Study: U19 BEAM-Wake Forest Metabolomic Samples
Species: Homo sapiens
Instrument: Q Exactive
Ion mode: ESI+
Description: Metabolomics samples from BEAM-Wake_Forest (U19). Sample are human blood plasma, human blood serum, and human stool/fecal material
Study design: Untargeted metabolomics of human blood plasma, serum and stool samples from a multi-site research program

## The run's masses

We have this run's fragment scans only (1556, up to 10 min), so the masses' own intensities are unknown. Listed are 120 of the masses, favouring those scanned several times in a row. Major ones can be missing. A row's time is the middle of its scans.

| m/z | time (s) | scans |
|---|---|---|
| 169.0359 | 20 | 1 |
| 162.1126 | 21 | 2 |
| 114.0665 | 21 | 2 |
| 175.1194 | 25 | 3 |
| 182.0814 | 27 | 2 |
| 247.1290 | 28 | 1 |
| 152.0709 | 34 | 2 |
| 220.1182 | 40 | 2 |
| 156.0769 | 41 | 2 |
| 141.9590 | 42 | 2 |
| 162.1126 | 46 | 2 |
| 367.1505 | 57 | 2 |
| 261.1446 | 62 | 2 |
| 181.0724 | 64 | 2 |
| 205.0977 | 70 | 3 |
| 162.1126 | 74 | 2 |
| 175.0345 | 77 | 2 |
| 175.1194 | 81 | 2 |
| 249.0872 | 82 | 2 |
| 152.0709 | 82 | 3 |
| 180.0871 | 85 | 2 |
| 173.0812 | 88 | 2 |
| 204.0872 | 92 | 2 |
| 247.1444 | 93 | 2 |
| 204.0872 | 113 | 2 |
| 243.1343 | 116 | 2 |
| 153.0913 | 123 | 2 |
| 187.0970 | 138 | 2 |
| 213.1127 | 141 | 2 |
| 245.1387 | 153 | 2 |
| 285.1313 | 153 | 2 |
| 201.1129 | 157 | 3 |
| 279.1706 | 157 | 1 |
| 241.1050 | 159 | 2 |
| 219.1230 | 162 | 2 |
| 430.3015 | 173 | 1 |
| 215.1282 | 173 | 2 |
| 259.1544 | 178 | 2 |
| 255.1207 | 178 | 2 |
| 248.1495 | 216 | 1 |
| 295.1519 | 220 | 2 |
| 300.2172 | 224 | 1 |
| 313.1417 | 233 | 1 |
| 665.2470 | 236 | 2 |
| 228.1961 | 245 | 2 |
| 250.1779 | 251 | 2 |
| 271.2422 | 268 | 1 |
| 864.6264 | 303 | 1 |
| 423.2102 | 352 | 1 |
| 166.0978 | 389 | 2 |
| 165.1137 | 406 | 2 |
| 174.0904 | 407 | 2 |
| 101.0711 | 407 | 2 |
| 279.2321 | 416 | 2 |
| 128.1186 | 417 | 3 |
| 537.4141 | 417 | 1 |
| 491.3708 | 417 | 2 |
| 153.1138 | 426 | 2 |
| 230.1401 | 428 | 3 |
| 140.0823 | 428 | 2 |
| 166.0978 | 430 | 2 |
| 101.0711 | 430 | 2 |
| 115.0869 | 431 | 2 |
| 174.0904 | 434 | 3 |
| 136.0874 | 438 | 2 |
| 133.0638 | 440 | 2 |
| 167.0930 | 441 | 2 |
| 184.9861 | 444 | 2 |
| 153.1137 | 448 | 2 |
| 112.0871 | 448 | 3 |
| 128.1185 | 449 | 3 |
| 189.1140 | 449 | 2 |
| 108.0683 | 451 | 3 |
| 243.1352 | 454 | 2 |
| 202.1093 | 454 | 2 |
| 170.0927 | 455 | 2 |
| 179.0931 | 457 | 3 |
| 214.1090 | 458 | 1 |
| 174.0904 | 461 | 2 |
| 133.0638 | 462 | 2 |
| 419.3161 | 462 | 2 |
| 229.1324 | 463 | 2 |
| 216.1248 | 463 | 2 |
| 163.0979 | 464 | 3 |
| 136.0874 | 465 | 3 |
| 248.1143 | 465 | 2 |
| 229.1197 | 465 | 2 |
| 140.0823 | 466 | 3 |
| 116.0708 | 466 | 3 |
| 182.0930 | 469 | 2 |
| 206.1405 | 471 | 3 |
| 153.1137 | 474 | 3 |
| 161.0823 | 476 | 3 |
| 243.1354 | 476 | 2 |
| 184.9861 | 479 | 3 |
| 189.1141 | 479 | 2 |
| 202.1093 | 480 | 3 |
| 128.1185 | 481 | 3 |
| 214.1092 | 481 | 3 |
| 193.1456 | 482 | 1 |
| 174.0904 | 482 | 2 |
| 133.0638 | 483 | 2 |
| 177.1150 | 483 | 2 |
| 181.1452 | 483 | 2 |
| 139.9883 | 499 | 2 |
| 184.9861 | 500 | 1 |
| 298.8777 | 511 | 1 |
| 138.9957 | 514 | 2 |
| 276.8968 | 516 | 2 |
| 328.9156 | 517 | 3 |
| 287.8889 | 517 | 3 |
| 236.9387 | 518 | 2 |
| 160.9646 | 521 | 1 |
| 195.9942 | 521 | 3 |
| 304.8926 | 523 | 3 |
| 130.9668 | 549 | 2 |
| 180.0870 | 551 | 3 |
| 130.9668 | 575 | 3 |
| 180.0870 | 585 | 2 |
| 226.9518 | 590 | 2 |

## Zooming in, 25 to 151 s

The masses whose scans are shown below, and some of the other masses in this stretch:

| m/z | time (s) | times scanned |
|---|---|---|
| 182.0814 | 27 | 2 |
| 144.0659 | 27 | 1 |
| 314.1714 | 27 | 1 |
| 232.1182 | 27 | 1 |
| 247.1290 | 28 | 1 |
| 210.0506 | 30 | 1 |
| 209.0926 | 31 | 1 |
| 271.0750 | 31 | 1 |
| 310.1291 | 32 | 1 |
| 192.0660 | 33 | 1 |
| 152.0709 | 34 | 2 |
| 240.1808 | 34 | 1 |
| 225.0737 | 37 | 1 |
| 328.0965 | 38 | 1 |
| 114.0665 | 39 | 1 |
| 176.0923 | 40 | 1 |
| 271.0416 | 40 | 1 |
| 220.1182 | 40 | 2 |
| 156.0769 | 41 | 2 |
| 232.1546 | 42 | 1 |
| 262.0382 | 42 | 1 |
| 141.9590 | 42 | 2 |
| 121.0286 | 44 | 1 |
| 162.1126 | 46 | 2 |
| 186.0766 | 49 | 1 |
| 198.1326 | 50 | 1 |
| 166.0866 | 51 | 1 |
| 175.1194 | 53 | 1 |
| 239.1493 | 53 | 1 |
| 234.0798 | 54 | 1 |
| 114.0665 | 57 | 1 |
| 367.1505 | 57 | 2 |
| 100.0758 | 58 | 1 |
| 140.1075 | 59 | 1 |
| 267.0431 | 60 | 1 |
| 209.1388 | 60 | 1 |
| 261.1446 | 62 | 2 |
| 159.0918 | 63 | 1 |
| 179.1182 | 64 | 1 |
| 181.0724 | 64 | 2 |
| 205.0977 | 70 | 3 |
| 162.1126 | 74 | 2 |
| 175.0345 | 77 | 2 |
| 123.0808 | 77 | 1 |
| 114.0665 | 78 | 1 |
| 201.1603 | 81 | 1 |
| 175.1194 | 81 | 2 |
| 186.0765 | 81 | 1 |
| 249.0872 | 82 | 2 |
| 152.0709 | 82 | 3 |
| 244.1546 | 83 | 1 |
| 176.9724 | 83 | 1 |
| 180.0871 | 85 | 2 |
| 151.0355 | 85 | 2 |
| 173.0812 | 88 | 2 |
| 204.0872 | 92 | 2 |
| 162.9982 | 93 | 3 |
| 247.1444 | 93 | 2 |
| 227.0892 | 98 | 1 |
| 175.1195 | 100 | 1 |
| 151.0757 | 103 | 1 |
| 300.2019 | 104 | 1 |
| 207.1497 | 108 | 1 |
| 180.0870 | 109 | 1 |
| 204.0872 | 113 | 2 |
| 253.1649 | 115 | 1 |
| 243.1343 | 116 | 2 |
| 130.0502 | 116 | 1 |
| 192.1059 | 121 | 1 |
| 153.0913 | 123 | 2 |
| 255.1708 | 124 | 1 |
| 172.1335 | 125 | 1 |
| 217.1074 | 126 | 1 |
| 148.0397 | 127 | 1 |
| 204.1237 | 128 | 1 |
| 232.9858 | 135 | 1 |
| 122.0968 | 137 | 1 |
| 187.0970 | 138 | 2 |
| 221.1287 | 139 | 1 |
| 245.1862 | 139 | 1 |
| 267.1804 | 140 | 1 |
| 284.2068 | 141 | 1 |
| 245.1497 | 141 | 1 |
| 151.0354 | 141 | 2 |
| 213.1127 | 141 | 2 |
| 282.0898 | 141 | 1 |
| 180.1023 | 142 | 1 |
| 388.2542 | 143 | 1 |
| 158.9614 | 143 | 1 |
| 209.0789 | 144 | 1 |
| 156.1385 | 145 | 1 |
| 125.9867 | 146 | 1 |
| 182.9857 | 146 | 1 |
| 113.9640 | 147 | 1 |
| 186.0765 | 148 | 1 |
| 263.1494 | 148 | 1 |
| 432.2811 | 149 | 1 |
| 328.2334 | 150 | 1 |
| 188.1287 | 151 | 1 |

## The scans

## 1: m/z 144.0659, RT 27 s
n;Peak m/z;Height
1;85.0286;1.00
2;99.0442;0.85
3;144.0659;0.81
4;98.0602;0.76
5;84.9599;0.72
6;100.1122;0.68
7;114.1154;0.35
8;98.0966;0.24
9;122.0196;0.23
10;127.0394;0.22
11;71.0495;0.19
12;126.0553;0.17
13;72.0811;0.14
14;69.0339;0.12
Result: The ion is C6H10NO3+.
Fragment ions:
- 144.0659 = C6H10NO3+ (precursor)
- 127.0394 = C6H7O3+ (NH3 lost)
- 126.0553 = C6H8NO2+ (H2O lost)
- 99.0442 = C5H7O2+ (CH3NO lost)
- 98.0602 = C5H8NO+ (CH2O2 lost)
- 85.0286 = C4H5O2+ (C2H5NO lost)
- 72.0811 = C4H10N+ (C2O3 lost)
- 71.0495 = C4H7O+ (C2H3NO2 lost)
- 69.0339 = C4H5O+ (C2H5NO2 lost)

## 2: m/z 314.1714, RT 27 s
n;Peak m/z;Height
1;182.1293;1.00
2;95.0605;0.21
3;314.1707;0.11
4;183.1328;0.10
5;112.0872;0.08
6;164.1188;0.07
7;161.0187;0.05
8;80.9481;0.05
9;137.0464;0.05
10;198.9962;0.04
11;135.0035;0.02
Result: C14H24N3O5+; most likely C14H23N3O5 as [M+H]+. No structure assigned.
Fragment ions:
- 314.1707 = C14H24N3O5+ (precursor)
- 182.1293 = C9H16N3O+ (C5H8O4 lost)
- 164.1188 = C9H14N3+ (C5H10O5 lost)
- 161.0187 = C4H5N2O5+ (C10H19N lost)
- 112.0872 = C5H10N3+
- 95.0605 = C5H7N2+

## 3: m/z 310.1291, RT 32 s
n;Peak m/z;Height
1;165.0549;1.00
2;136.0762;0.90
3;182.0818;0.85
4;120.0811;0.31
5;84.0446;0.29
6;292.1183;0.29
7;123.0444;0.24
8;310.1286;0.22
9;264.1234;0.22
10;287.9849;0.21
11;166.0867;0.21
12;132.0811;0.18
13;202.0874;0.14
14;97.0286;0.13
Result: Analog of alpha-Glutamyl-Tyrosine (NC(CCC(=O)O)C(=O)NC(Cc1ccc(O)cc1)C(=O)O); mass difference -0.9952, +CH -N. That gives C15H19NO6 ([M+H]+). The formula is firmer than the structure.
Fragment ions:
- 310.1286 = C15H20NO6+ (precursor)
- 292.1183 = C15H18NO5+ (H2O lost)
- 202.0874 = C12H12NO2+ (C3H8O4 lost)
- 182.0818 = C9H12NO3+ (C6H8O3 lost)
- 166.0867 = C9H12NO2+ (C6H8O4 lost)
- 165.0549 = C9H9O3+ (C6H11NO3 lost)
- 136.0762 = C8H10NO+ (C7H10O5 lost)
- 123.0444 = C7H7O2+ (C8H13NO4 lost)
- 120.0811 = C8H10N+ (C7H10O6 lost)
- 84.0446 = C4H6NO+

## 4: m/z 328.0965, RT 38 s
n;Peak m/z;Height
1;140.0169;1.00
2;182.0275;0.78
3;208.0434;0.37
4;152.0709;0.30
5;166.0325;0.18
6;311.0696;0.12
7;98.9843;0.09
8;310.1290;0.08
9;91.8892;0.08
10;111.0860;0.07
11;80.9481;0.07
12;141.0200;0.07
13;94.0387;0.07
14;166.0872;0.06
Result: C13H18N3O5S+; most likely C13H17N3O5S as [M+H]+. No structure assigned.
Fragment ions:
- 311.0696 = C13H15N2O5S+ (NH3 lost)
- 208.0434 = C10H10NO2S+ (C3H8N2O3 lost)
- 182.0275 = C8H8NO2S+ (C5H10N2O3 lost)
- 166.0872 = C9H12NO2+ (C4H6N2O3S lost)
- 166.0325 = C8H8NOS+ (C5H10N2O4 lost)
- 152.0709 = C8H10NO2+ (C5H8N2O3S lost)
- 140.0169 = C6H6NOS+ (C7H12N2O4 lost)

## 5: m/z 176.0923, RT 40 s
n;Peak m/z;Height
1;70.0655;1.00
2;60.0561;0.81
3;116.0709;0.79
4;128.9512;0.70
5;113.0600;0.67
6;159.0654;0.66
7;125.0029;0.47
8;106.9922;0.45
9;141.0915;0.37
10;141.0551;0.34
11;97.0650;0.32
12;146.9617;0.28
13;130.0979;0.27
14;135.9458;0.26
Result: The ion is C7H14NO4+.
Fragment ions:
- 159.0654 = C7H11O4+ (NH3 lost)
- 141.0551 = C7H9O3+ (H2O + NH3 lost)
- 113.0600 = C6H9O2+ (CH5NO2 lost)
- 97.0650 = C6H9O+ (CH5NO3 lost)

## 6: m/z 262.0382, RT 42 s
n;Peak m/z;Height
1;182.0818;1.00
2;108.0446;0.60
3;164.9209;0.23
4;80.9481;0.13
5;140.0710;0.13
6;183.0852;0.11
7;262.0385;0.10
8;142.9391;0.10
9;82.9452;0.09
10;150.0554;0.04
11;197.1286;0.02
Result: C9H12NO6S+; most likely C9H11NO6S as [M+H]+. No structure assigned.
Chance of each structure for C9H11NO6S [M+H]+:
- (4-acetamido-2-methoxyphenyl) hydrogen sulfate, COc1cc(NC(C)=O)ccc1OS(=O)(=O)O 0.28
- COc1ccc(NC(C)=O)cc1OS(=O)(=O)O (in silico) 0.15
- other 0.57
Fragment ions:
- 262.0385 = C9H12NO6S+ (precursor)
- 182.0818 = C9H12NO3+ (SO3 lost)
- 150.0554 = C8H8NO2+ (CH4O4S lost)
- 140.0710 = C7H10NO2+ (C2H2O4S lost)
- 108.0446 = C6H6NO+ (C3H6O5S lost)

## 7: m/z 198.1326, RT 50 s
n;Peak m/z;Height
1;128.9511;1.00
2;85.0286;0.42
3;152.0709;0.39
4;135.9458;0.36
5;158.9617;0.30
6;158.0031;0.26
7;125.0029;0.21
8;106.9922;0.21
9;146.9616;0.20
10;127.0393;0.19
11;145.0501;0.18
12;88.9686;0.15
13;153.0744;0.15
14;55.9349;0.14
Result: No formula scored well. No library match.

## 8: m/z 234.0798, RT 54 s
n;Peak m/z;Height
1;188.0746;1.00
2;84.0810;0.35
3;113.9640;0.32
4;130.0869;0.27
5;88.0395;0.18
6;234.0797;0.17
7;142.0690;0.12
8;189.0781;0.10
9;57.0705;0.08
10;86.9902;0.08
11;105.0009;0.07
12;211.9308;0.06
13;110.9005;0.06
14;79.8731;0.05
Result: C9H16NO4S+; most likely C9H15NO4S as [M+H]+. No structure assigned. Class: Carboxylic acids and derivatives.
Chance of each structure for C9H15NO4S [M+H]+:
- CC(C)CC1(C(=O)O)NC(C(=O)O)CS1 (in silico) 0.16
- other 0.84
Fragment ions:
- 234.0797 = C9H16NO4S+ (precursor)
- 188.0746 = C8H14NO2S+ (CH2O2 lost)
- 142.0690 = C7H12NS+ (C2H4O4 lost)
- 130.0869 = C6H12NO2+ (C3H4O2S lost)
- 113.9640 = C3NO2S+
- 105.0009 = C3H5O2S+ (C6H11NO2 lost)
- 88.0395 = C3H6NO2+ (C6H10O2S lost)
- 86.9902 = C3H3OS+ (C6H13NO3 lost)
- 84.0810 = C5H10N+ (C4H6O4S lost)
- 57.0705 = C4H9+ (C5H7NO4S lost)

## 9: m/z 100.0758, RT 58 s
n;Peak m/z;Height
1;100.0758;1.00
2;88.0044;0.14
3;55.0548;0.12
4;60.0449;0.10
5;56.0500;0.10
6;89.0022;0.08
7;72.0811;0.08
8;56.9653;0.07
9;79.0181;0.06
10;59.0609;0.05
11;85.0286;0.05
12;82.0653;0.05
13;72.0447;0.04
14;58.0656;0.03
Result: The ion is C5H10NO+.

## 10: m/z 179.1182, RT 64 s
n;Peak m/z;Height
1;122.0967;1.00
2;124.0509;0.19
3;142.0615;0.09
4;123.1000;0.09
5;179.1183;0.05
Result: The ion is C10H15N2O+.
Fragment ions:
- 179.1183 = C10H15N2O+ (precursor)
- 122.0967 = C8H12N+ (C2H3NO lost)

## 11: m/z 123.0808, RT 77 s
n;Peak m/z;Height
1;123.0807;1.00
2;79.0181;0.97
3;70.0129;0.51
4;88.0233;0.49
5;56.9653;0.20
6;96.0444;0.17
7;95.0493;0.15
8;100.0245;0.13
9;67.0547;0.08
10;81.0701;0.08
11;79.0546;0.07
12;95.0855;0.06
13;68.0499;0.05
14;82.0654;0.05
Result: C8H11O+; most likely C8H10O as [M+H]+. No structure assigned.

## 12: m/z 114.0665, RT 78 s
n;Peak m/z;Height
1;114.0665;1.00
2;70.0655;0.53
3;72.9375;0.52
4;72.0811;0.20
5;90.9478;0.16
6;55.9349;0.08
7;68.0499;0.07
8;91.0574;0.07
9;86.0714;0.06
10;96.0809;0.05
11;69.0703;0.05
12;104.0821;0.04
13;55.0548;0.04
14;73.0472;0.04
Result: Ion formula probably C4H8N3O+.

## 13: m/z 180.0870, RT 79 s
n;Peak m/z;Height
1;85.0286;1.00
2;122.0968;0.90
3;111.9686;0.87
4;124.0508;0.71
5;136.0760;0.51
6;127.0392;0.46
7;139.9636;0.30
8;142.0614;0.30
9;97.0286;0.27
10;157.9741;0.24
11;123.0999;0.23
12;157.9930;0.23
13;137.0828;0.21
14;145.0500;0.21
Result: Ion formula probably C6H14NO5+. Some main peaks are unassigned, so the spectrum may be mixed.

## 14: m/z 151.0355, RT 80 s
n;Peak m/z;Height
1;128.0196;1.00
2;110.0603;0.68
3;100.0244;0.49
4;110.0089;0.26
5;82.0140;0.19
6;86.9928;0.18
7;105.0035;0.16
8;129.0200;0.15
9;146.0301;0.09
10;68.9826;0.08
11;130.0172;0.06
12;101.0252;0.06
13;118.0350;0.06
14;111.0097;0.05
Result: Likely magnesium adduct ion: MgC5H7N2O2+. This scan alone may not settle the call.

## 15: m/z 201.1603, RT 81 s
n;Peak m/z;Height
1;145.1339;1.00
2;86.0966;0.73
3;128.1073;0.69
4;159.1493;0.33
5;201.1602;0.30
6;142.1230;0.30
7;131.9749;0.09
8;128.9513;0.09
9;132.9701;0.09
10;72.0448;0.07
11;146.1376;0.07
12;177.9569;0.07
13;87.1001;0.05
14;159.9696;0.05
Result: C10H20N2O2, [M+H]+: CCC(=O)NCCCCCNC(C)=O or an isomer (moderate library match).
Fragment ions:
- 201.1602 = C10H21N2O2+ (precursor)
- 159.1493 = C8H19N2O+ (C2H2O lost)
- 145.1339 = C7H17N2O+ (C3H4O lost)
- 142.1230 = C8H16NO+ (C2H5NO lost)
- 128.1073 = C7H14NO+ (C3H7NO lost)
- 86.0966 = C5H12N+ (C5H9NO2 lost)
- 72.0448 = C3H6NO+ (C7H15NO lost)

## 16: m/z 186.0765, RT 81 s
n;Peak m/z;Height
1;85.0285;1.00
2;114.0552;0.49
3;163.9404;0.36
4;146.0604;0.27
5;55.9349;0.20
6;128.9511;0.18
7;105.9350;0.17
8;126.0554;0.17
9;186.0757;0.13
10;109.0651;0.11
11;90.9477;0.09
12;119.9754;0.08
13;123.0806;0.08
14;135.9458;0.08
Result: Ion formula probably C8H12NO4+. This scan alone may not settle the call.
Fragment ions:
- 186.0757 = C8H12NO4+ (precursor)
- 126.0554 = C6H8NO2+ (C2H4O2 lost)
- 114.0552 = C5H8NO2+ (C3H4O2 lost)
- 109.0651 = C7H9O+ (CH3NO3 lost)
- 85.0285 = C4H5O2+ (C4H7NO2 lost)

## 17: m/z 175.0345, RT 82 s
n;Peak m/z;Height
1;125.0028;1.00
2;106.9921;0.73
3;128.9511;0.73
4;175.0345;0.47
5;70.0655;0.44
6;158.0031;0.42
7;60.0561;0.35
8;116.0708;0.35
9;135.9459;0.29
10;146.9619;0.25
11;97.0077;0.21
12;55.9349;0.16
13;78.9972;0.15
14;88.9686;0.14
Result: No formula scored well. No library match.

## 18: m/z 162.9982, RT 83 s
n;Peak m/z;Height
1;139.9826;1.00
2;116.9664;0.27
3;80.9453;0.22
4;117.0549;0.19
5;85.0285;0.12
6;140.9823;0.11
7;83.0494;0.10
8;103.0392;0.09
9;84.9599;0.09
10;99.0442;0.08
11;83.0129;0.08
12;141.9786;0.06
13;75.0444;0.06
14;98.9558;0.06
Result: Reads as inorganic or metal-containing ion. This scan alone may not settle the call.

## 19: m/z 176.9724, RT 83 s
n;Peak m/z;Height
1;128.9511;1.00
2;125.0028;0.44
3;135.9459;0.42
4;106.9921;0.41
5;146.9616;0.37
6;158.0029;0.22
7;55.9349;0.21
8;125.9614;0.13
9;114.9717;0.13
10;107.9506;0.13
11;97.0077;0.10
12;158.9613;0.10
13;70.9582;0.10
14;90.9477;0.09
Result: Reads as inorganic or metal-containing ion.

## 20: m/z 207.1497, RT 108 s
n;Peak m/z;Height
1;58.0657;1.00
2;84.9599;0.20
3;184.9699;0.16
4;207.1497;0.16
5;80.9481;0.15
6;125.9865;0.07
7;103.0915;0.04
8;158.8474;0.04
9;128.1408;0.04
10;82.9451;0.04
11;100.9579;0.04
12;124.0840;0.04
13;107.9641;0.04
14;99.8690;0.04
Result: C12H19N2O+; most likely C12H18N2O as [M+H]+. No structure assigned.
Chance of each structure for C12H18N2O [M+H]+:
- Norlidocaine, CCNCC(=O)Nc1c(C)cccc1C 0.37
- 2-(dimethylamino)-N-(2,6-dimethylphenyl)acetamide, Cc1cccc(C)c1NC(=O)CN(C)C 0.05
- other 0.58
Fragment ions:
- 207.1497 = C12H19N2O+ (precursor)
- 58.0657 = C3H8N+ (C9H11NO lost)

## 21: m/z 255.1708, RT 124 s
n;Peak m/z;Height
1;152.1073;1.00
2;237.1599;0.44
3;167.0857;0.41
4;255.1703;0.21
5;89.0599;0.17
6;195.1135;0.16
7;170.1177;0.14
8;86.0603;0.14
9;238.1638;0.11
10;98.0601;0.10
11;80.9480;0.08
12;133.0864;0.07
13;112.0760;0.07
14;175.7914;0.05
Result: C13H23N2O3+; most likely C13H22N2O3 as [M+H]+. No structure assigned.
Fragment ions:
- 255.1703 = C13H23N2O3+ (precursor)
- 237.1599 = C13H21N2O2+ (H2O lost)
- 195.1135 = C10H15N2O2+ (C3H8O lost)
- 170.1177 = C9H16NO2+ (C4H7NO lost)
- 152.1073 = C9H14NO+ (C4H9NO2 lost)
- 112.0760 = C6H10NO+ (C7H13NO2 lost)
- 98.0601 = C5H8NO+ (C8H15NO2 lost)
- 86.0603 = C4H8NO+ (C9H15NO2 lost)

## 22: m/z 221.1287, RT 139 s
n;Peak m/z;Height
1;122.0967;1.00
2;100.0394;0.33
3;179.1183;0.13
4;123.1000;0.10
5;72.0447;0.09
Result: C12H17N2O2+; most likely C12H16N2O2 as [M+H]+. No structure assigned. Class: Carboxylic acids and derivatives.
Fragment ions:
- 179.1183 = C10H15N2O+ (C2H2O lost)
- 122.0967 = C8H12N+ (C4H5NO2 lost)
- 100.0394 = C4H6NO2+ (C8H11N lost)
- 72.0447 = C3H6NO+ (C9H11NO lost)

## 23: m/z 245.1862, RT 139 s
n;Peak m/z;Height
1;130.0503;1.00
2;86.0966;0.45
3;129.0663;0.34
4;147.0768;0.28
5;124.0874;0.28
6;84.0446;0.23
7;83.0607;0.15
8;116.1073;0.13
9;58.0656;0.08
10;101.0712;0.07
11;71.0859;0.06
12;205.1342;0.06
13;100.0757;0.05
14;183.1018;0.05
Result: C12H25N2O3+; most likely C12H24N2O3 as [M+H]+. No structure assigned. Class: Carboxylic acids and derivatives.
Fragment ions:
- 147.0768 = C5H11N2O3+ (C7H14 lost)
- 130.0503 = C5H8NO3+ (C7H17N lost)
- 129.0663 = C5H9N2O2+ (C7H16O lost)
- 116.1073 = C6H14NO+ (C6H11NO2 lost)
- 101.0712 = C4H9N2O+ (C8H16O2 lost)
- 100.0757 = C5H10NO+ (C7H15NO2 lost)
- 86.0966 = C5H12N+ (C7H13NO3 lost)
- 84.0446 = C4H6NO+ (C8H19NO2 lost)
- 83.0607 = C4H7N2+ (C8H18O3 lost)
- 71.0859 = C5H11+ (C7H14N2O3 lost)
- 58.0656 = C3H8N+ (C9H17NO3 lost)

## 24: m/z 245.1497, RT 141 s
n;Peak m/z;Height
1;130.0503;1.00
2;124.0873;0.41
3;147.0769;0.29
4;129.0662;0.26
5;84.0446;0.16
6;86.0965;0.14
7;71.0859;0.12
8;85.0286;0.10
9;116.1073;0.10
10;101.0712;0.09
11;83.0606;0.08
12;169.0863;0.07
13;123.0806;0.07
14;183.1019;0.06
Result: [M+H]+ of C11H20N2O4; best candidate, uncertain: hexanoylglutamine, CCCCCC(=O)NC(CCC(N)=O)C(=O)O. Class: Carboxylic acids and derivatives.
Chance of each structure for C11H20N2O4 [M+H]+:
- hexanoylglutamine, CCCCCC(=O)NC(CCC(N)=O)C(=O)O 0.53
- isocaproylglutamine, CC(C)CCC(=O)NC(CCC(N)=O)C(=O)O 0.05
- other 0.42
Fragment ions:
- 183.1019 = C10H15O3+ (CH6N2O lost)
- 169.0863 = C9H13O3+ (C2H8N2O lost)
- 147.0769 = C5H11N2O3+ (C6H10O lost)
- 130.0503 = C5H8NO3+ (C6H13NO lost)
- 129.0662 = C5H9N2O2+ (C6H12O2 lost)
- 123.0806 = C8H11O+ (C3H10N2O3 lost)
- 116.1073 = C6H14NO+ (C5H7NO3 lost)
- 101.0712 = C4H9N2O+ (C7H12O3 lost)
- 86.0965 = C5H12N+ (C6H9NO4 lost)
- 85.0286 = C4H5O2+ (C7H16N2O2 lost)
- 84.0446 = C4H6NO+ (C7H15NO3 lost)
- 83.0606 = C4H7N2+ (C7H14O4 lost)
- 71.0859 = C5H11+ (C6H10N2O4 lost)

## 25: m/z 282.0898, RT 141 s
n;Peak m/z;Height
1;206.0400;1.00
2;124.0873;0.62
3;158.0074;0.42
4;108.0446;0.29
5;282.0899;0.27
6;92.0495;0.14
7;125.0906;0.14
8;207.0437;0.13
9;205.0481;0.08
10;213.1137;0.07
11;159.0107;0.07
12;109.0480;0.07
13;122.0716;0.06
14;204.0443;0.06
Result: Low-mass fragments fit 124.0873 C6H10N3+, 122.0716 C6H8N3+, 108.0446 C6H6NO+, 92.0495 C6H6N+. No formula scored well. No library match.

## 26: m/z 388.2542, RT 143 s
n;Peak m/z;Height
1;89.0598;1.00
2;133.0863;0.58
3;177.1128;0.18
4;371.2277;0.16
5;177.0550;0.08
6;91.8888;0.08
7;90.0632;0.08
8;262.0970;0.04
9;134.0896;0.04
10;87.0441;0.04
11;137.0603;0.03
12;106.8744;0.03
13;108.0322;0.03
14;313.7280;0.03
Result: [M+NH4]+ of C16H34O9; best candidate, uncertain: Octaethylene glycol, OCCOCCOCCOCCOCCOCCOCCOCCO.
Chance of each structure for C16H34O9 [M+NH4]+:
- Octaethylene glycol, OCCOCCOCCOCCOCCOCCOCCOCCO 0.66
- other 0.34
Fragment ions:
- 371.2277 = C16H35O9+ (NH3 lost)
- 177.1128 = C8H17O4+
- 177.0550 = C10H9O3+
- 133.0863 = C6H13O3+
- 89.0598 = C4H9O2+

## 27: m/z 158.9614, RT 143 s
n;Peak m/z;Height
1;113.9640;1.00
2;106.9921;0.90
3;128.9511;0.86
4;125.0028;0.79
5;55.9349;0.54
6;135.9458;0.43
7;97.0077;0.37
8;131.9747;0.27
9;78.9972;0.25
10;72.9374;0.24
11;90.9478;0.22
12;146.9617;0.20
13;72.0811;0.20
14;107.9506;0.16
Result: Reads as salt cluster ion.

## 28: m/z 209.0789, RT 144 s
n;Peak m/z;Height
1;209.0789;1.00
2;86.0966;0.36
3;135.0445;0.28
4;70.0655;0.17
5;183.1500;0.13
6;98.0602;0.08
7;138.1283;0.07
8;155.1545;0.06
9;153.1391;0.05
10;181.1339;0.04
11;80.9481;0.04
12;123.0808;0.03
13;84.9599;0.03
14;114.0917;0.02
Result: Low-mass fragments fit 123.0808 C8H11O+, 98.0602 C5H8NO+, 70.0655 C4H8N+. Often a marker: 70.0655 (proline immonium); isomers are possible. No formula scored well. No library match.

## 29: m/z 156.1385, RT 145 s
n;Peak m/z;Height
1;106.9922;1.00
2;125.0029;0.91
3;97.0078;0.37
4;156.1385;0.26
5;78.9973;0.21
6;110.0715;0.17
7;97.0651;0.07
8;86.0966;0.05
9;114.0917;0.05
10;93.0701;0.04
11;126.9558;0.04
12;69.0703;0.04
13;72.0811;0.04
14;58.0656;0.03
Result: Ion formula probably C9H18NO+. Some main peaks are unassigned, so the spectrum may be mixed.

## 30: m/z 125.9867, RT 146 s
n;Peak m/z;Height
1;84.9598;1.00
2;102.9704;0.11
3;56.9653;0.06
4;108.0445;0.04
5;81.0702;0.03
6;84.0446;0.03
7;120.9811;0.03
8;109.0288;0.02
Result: Likely calcium adduct ion: CaC3H4NO2+.

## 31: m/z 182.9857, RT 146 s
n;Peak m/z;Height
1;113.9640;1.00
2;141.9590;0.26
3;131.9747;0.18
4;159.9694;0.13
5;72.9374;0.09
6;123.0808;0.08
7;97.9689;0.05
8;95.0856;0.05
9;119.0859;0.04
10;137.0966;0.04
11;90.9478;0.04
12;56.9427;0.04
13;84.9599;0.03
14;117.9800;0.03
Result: Reads as inorganic or metal-containing ion.

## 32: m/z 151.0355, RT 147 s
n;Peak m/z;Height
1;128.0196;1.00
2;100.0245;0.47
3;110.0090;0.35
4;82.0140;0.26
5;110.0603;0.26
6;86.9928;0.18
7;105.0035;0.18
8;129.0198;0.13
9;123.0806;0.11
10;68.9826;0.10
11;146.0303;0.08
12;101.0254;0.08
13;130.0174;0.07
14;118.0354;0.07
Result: Likely magnesium adduct ion: MgC5H7N2O2+. This scan alone may not settle the call.

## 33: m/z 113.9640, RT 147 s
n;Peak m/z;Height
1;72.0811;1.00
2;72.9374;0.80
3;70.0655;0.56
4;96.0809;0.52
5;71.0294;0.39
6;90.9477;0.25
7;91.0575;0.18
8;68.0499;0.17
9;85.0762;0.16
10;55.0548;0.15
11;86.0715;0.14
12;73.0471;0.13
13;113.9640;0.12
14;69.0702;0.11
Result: Likely iron adduct ion: FeC2H4NO+. This scan alone may not settle the call.

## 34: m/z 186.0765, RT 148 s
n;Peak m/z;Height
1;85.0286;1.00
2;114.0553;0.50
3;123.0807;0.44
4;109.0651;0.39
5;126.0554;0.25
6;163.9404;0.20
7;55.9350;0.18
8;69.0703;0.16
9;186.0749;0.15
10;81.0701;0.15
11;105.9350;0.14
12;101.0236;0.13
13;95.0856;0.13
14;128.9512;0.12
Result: Ion formula probably C8H12NO4+. Another ion of the same compound would help confirm this.
Fragment ions:
- 186.0749 = C8H12NO4+ (precursor)
- 126.0554 = C6H8NO2+ (C2H4O2 lost)
- 114.0553 = C5H8NO2+ (C3H4O2 lost)
- 109.0651 = C7H9O+ (CH3NO3 lost)
- 101.0236 = C4H5O3+ (C4H7NO lost)
- 95.0856 = C7H11+ (CHNO4 lost)
- 85.0286 = C4H5O2+ (C4H7NO2 lost)
- 81.0701 = C6H9+ (C2H3NO4 lost)
- 69.0703 = C5H9+ (C3H3NO4 lost)

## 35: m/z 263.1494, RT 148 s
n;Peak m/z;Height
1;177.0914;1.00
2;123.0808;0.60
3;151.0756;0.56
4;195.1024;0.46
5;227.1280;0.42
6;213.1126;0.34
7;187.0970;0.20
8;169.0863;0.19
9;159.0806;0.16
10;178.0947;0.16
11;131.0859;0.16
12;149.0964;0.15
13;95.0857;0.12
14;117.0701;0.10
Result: C12H23O6+; most likely C12H22O6 as [M+H]+. No structure assigned.
Fragment ions:
- 227.1280 = C12H19O4+ (2 H2O lost)
- 213.1126 = C11H17O4+
- 195.1024 = C11H15O3+
- 187.0970 = C9H15O4+ (C3H8O2 lost)
- 177.0914 = C11H13O2+
- 169.0863 = C9H13O3+
- 159.0806 = C11H11O+
- 151.0756 = C9H11O2+
- 149.0964 = C10H13O+
- 131.0859 = C10H11+
- 123.0808 = C8H11O+
- 117.0701 = C9H9+
- 95.0857 = C7H11+ (C5H12O6 lost)

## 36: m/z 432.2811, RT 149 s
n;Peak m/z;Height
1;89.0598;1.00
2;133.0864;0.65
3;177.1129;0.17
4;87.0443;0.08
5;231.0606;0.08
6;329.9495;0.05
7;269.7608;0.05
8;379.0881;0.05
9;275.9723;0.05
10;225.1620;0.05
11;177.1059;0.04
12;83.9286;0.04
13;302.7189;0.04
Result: Likely Nonaethylene glycol, OCCOCCOCCOCCOCCOCCOCCOCCOCCO (C18H38O10, [M+NH4]+).
Chance of each structure for C18H38O10 [M+NH4]+:
- Nonaethylene glycol, OCCOCCOCCOCCOCCOCCOCCOCCOCCO 0.85
- other 0.15
Fragment ions:
- 177.1129 = C8H17O4+ from *CCOCCOCCOCCO
- 133.0864 = C6H13O3+ from *CCOCCOCCO
- 89.0598 = C4H9O2+ from *CCOCCO
- 87.0443 = C4H7O2+

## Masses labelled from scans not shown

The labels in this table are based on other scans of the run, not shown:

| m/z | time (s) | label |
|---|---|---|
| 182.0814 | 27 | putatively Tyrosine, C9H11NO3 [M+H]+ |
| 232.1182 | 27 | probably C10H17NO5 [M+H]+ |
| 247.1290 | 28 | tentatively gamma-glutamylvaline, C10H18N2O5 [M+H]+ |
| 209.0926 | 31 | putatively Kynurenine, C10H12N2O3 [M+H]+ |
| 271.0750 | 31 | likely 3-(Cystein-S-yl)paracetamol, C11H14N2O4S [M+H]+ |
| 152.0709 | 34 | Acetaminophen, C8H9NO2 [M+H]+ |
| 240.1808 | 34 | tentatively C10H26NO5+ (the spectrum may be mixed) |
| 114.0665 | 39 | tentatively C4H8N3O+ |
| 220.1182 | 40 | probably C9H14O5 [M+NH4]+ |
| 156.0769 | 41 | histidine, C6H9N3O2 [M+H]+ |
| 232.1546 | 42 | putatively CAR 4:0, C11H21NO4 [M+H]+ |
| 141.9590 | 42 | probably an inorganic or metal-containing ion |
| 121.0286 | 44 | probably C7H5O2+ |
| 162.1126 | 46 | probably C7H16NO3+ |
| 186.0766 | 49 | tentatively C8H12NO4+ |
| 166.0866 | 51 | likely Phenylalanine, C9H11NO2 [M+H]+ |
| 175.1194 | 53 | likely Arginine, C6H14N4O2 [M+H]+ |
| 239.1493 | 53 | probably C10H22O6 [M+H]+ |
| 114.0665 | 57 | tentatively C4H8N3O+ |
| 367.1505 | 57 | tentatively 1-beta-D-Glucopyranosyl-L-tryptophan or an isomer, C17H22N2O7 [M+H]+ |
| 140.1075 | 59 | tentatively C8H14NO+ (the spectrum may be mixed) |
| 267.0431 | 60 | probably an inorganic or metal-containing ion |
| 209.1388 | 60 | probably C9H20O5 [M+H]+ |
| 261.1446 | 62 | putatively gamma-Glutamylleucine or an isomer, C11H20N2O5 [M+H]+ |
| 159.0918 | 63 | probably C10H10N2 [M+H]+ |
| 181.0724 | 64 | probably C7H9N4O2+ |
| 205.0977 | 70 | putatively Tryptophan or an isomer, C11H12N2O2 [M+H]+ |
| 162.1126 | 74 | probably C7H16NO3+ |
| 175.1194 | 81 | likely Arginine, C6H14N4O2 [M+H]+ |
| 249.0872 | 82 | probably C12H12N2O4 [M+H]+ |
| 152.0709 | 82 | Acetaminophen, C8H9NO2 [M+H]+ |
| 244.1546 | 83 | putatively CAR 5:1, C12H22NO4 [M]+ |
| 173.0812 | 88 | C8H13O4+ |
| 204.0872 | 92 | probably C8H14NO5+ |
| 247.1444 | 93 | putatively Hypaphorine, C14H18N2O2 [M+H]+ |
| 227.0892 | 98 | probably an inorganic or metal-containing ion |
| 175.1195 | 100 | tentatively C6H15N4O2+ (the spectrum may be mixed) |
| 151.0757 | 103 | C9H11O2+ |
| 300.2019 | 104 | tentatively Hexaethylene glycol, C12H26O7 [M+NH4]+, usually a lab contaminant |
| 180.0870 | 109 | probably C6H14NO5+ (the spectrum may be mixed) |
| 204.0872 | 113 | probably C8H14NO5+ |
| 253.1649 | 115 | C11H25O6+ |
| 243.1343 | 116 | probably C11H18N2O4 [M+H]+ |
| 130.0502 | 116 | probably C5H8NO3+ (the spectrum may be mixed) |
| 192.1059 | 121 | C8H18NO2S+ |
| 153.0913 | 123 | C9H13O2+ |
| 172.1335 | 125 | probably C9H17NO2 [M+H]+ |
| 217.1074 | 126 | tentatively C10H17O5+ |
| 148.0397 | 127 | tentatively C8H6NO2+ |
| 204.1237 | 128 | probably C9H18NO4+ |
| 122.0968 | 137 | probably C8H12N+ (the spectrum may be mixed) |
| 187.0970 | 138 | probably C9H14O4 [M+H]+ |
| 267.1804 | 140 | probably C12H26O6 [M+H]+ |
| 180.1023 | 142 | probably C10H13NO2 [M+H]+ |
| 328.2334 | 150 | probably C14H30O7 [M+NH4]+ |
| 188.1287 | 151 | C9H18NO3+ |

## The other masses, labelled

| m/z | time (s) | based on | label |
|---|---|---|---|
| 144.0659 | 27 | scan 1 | C6H10NO3+ |
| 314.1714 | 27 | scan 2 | probably C14H23N3O5 [M+H]+ |
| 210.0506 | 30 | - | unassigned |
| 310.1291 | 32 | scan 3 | probably C15H19NO6 [M+H]+ |
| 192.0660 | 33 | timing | probably [M+H-NH3]+ of the molecule that gives 209.0926 (putatively Kynurenine) |
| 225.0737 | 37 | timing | probably [M+Na]+ of the molecule that gives 220.1182 (C9H14O5) |
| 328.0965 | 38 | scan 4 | probably C13H17N3O5S [M+H]+ |
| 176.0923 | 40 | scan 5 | C7H14NO4+ |
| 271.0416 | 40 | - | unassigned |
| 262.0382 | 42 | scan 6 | probably C9H11NO6S [M+H]+ |
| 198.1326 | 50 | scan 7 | unassigned |
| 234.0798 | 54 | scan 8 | probably C9H15NO4S [M+H]+ |
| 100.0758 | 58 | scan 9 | probably C5H10NO+ |
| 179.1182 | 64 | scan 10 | C10H15N2O+ |
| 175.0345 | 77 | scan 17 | unassigned |
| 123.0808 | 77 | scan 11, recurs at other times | probably C8H10O [M+H]+ (perhaps background, or a peak's tail) |
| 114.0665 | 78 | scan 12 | tentatively C4H8N3O+ |
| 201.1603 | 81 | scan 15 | tentatively CCC(=O)NCCCCCNC(C)=O or an isomer, C10H20N2O2 [M+H]+ |
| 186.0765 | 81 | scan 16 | tentatively C8H12NO4+ |
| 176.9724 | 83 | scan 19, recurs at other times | probably an inorganic or metal-containing ion (perhaps background, or a peak's tail) |
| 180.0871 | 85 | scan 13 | tentatively C6H14NO5+ (the spectrum may be mixed) |
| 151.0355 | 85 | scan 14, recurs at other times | probably a magnesium adduct ion (perhaps background, or a peak's tail) |
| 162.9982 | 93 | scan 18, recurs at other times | probably an inorganic or metal-containing ion (perhaps background, or a peak's tail) |
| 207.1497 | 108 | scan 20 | probably C12H18N2O [M+H]+ |
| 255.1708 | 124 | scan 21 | probably C13H22N2O3 [M+H]+ |
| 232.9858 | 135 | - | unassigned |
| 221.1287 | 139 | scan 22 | probably C12H16N2O2 [M+H]+ |
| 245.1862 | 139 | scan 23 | probably C12H24N2O3 [M+H]+ |
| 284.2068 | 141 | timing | probably [M+NH4]+ of the molecule that gives 267.1804 (C12H26O6) |
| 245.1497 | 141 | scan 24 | tentatively hexanoylglutamine, C11H20N2O4 [M+H]+ |
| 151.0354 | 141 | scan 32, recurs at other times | probably a magnesium adduct ion (perhaps background, or a peak's tail) |
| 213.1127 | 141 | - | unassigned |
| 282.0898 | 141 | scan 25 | unassigned |
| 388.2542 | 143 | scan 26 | tentatively Octaethylene glycol, C16H34O9 [M+NH4]+, usually a lab contaminant |
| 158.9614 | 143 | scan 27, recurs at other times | probably a salt cluster ion (perhaps background, or a peak's tail) |
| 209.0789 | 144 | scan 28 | unassigned |
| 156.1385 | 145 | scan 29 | tentatively C9H18NO+ (the spectrum may be mixed) |
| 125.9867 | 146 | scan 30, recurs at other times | probably a calcium adduct ion (perhaps background, or a peak's tail) |
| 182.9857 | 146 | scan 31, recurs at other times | probably an inorganic or metal-containing ion (perhaps background, or a peak's tail) |
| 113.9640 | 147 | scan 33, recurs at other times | probably an iron adduct ion (perhaps background, or a peak's tail) |
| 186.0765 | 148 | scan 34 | tentatively C8H12NO4+ |
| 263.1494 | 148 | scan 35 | probably C12H22O6 [M+H]+ |
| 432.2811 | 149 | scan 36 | likely Nonaethylene glycol, C18H38O10 [M+NH4]+, usually a lab contaminant |

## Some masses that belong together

- At 31 s, 2 masses probably come from one molecule, putatively Kynurenine (C10H12N2O3): 209.0926 [M+H]+ and 192.0660 [M+H-NH3]+.
- At 40 s, 2 masses probably come from one molecule, C9H14O5: 220.1182 [M+NH4]+ and 225.0737 [M+Na]+.
- At 140 s, 2 masses probably come from one molecule, C12H26O6: 267.1804 [M+H]+ and 284.2068 [M+NH4]+.